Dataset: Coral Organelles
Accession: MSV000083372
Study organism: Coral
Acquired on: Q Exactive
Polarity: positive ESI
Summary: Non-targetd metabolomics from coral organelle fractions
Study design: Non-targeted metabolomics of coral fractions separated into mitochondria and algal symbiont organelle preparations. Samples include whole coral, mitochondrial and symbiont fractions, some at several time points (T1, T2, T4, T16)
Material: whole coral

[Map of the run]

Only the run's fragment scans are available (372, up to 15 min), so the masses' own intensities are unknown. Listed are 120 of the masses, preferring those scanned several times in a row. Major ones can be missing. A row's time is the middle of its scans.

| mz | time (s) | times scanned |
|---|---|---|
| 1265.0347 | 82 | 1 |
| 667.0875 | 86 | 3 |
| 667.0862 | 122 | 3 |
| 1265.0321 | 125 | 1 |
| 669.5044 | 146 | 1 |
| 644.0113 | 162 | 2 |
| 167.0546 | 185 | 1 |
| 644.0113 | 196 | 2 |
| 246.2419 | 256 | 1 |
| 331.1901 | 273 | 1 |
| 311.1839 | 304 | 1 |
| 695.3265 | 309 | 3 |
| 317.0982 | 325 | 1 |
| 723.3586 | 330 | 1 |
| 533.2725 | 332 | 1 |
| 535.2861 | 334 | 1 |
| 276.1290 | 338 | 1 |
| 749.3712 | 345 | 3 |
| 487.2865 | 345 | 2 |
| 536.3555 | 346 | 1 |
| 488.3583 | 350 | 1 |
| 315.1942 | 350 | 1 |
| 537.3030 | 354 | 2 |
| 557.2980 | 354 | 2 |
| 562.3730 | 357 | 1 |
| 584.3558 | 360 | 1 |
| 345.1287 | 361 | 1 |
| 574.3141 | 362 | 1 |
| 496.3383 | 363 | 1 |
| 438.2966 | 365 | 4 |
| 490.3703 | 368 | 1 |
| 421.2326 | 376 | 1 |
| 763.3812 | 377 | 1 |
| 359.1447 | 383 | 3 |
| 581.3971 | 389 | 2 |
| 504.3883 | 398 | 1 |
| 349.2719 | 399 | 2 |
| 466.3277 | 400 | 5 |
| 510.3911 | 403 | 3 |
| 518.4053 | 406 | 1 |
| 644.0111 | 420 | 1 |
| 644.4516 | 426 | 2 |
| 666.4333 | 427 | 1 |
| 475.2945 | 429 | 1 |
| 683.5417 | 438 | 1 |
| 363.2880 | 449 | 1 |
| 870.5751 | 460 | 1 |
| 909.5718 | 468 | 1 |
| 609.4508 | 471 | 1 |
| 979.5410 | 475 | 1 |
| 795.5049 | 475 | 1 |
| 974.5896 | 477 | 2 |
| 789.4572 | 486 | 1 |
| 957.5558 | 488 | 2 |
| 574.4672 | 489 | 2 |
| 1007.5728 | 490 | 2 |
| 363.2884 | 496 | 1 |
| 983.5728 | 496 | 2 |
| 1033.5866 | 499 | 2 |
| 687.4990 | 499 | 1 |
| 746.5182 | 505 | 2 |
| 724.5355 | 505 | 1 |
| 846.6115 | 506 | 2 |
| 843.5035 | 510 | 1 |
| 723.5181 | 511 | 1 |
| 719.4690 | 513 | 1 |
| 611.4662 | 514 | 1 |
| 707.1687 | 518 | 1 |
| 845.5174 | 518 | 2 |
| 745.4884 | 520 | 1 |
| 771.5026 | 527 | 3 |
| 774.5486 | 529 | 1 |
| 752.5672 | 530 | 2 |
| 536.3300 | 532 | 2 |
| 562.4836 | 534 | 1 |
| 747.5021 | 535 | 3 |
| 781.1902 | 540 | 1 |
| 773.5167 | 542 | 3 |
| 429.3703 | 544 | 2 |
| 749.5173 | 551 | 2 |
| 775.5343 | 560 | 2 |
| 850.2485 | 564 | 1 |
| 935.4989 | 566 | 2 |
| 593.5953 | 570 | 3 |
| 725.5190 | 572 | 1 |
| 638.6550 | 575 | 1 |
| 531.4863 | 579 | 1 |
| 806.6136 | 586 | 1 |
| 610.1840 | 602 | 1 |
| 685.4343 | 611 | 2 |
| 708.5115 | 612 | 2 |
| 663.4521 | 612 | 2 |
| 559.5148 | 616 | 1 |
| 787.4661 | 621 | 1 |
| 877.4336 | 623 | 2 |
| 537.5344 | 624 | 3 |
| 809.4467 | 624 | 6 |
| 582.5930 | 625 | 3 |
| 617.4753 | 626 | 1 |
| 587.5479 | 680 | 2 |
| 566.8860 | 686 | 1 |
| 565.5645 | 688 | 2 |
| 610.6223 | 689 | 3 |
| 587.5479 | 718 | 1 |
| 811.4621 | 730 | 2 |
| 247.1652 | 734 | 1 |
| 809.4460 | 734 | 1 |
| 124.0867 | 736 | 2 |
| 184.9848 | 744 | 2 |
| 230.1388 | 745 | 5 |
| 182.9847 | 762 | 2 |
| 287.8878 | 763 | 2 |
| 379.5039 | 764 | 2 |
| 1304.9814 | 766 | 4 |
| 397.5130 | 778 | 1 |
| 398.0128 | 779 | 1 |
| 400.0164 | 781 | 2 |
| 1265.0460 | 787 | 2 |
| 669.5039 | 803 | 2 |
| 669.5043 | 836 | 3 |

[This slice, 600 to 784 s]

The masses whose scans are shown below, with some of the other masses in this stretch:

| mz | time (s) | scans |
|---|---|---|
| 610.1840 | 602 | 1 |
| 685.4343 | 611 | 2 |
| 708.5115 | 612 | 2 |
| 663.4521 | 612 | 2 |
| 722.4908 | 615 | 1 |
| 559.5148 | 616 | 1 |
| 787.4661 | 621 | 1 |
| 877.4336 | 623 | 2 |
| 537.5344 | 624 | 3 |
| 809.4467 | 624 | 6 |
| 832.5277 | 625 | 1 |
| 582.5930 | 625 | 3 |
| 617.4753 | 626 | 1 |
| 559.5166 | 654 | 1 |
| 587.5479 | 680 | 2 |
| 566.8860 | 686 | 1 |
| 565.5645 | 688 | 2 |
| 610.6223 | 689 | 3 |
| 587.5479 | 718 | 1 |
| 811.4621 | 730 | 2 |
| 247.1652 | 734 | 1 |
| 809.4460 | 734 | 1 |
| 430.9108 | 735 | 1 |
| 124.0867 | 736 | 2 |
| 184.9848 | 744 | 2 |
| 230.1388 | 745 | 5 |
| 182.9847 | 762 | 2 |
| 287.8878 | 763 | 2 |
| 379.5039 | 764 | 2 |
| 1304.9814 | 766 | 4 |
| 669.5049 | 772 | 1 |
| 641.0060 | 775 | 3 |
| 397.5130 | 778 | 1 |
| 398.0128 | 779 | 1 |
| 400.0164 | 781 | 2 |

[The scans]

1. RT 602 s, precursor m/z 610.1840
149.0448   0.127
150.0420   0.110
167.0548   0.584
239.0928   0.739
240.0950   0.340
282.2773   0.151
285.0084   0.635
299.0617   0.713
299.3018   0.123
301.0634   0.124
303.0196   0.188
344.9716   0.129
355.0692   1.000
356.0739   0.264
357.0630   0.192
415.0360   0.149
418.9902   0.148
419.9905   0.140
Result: Reads as siloxane background ion. This scan alone may not settle the call. Estimated probability 0.93.

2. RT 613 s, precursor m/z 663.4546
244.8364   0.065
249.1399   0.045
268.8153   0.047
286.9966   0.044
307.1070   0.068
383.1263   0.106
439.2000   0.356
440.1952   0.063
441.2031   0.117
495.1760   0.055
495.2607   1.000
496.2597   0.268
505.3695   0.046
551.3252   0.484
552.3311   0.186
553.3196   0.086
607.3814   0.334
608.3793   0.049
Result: Tentative composition C42H64O4P+. This scan alone may not settle the call. Some main peaks are unassigned, so the spectrum may be mixed.

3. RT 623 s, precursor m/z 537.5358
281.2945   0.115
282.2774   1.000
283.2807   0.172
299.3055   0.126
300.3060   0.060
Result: Ion formula C34H69N2O2+; adduct and structure open. This scan alone may not settle the call.

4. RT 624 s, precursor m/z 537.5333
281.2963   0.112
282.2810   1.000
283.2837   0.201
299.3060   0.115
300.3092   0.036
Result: Ion formula C34H69N2O2+; adduct and structure open. This scan alone may not settle the call.

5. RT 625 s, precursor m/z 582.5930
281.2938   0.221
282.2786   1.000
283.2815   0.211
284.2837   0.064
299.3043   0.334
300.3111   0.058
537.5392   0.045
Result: Likely N-[2-(hexadecanoylamino)ethyl]octadecanamide, CCCCCCCCCCCCCCCCCC(=O)NCCNC(=O)CCCCCCCCCCCCCCC or a close isomer (C36H72N2O2, [M+NH4]+). Estimated probability 0.71.
Fragment ions:
  282.2786: C18H36NO+

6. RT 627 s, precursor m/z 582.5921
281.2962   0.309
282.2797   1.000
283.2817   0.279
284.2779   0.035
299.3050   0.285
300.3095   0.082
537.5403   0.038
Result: [M+NH4]+ of C36H72N2O2; a weak lead is N-[2-(hexadecanoylamino)ethyl]octadecanamide, CCCCCCCCCCCCCCCCCC(=O)NCCNC(=O)CCCCCCCCCCCCCCC or something close to it. Estimated probability 0.69.
Fragment ions:
  281.2962: C18H37N2+
  282.2797: C18H36NO+
  299.3050: C18H39N2O+

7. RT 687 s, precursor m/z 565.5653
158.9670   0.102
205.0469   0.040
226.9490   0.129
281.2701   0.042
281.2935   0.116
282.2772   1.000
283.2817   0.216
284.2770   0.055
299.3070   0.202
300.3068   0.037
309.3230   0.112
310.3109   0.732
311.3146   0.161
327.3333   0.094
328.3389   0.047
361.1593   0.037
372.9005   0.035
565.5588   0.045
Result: Ion formula C36H73N2O2+; adduct and structure open. This scan alone may not settle the call.

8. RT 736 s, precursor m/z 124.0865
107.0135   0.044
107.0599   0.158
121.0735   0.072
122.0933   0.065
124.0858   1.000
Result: Tentative composition C6H10N3+.

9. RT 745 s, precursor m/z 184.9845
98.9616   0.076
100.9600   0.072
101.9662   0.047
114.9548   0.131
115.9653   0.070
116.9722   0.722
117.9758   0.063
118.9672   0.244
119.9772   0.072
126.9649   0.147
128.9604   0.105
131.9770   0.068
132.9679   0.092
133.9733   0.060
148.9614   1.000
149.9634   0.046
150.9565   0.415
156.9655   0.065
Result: Reads as inorganic or metal-containing ion. Estimated probability 0.80.

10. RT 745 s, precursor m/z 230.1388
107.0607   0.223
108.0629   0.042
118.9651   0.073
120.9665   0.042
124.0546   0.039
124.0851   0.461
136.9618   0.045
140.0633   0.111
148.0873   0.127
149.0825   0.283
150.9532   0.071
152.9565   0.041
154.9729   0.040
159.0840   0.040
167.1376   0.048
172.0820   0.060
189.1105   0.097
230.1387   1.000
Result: Tentative composition C11H20NO4+. This scan alone may not settle the call.

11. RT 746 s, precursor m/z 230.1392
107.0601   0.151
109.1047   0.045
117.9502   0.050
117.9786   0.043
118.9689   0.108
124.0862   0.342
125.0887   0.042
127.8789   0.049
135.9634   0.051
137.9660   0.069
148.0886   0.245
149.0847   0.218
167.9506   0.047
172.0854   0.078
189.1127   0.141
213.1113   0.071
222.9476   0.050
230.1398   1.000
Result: Tentative composition C12H16N5+. This scan alone may not settle the call.

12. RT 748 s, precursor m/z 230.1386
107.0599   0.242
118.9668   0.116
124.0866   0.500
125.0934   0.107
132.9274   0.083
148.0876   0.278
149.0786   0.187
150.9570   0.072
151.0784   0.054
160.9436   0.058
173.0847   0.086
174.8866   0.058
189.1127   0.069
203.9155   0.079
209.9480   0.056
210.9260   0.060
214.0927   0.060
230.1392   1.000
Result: Tentative composition C11H20NO4+. This scan alone may not settle the call.

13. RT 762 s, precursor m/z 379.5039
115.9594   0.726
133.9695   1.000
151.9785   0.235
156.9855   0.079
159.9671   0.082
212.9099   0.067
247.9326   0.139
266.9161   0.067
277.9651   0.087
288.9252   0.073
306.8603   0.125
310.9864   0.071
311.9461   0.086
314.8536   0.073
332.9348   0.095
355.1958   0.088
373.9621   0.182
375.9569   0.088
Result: Reads as inorganic or metal-containing ion. Estimated probability 0.65.

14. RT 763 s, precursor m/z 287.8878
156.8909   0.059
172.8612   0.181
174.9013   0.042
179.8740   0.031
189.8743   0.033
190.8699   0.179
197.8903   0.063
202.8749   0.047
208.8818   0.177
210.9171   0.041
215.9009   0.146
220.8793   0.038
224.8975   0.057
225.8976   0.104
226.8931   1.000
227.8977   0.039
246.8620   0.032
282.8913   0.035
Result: Reads as inorganic or metal-containing ion. Estimated probability 0.80.

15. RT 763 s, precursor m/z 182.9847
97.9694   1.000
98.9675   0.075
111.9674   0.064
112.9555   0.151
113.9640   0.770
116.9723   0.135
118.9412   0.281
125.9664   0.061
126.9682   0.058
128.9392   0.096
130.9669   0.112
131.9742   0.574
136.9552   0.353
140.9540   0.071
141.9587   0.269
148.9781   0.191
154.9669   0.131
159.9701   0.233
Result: Reads as inorganic or metal-containing ion. Estimated probability 0.80.

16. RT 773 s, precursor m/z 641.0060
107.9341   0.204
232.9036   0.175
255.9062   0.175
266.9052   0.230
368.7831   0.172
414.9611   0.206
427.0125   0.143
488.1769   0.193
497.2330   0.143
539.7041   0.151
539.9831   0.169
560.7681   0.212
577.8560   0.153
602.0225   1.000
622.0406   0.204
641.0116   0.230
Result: Reads as inorganic or metal-containing ion. Estimated probability 0.65.

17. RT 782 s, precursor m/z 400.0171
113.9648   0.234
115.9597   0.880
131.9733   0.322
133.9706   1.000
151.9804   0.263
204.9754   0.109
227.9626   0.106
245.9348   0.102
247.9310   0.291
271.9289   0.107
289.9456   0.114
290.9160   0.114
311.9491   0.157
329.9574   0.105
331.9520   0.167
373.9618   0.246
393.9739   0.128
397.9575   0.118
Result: Reads as inorganic or metal-containing ion. Estimated probability 0.80.

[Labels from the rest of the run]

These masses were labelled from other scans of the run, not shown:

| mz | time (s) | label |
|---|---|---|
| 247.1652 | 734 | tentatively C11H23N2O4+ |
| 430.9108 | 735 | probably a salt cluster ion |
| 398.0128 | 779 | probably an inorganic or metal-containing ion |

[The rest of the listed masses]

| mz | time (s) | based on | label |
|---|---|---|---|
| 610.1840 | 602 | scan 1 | probably a siloxane background ion |
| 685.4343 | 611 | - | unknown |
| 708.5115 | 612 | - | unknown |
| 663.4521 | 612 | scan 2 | tentatively C42H64O4P+ (the spectrum may be mixed) |
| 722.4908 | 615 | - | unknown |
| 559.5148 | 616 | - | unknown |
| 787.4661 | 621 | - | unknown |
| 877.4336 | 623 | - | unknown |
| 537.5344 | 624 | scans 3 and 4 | probably C34H69N2O2+ |
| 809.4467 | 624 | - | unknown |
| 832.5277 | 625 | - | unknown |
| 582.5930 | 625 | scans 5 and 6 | likely N-[2-(hexadecanoylamino)ethyl]octadecanamide or an isomer, C36H72N2O2 [M+NH4]+, usually a lab contaminant |
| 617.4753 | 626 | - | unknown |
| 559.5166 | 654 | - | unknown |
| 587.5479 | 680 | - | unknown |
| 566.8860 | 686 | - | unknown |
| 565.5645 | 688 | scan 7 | probably C36H73N2O2+ |
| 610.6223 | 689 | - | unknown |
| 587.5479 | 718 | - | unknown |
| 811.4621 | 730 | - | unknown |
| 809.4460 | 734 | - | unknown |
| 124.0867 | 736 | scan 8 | tentatively C6H10N3+ |
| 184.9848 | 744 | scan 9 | probably an inorganic or metal-containing ion |
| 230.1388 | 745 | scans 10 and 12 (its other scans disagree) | tentatively C11H20NO4+ |
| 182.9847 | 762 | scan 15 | probably an inorganic or metal-containing ion |
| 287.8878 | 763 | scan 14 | probably an inorganic or metal-containing ion |
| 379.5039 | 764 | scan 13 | probably an inorganic or metal-containing ion |
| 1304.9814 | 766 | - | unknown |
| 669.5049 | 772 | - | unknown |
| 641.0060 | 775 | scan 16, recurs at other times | probably an inorganic or metal-containing ion (perhaps background, or a peak's tail) |
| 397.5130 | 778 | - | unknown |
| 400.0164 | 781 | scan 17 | probably an inorganic or metal-containing ion |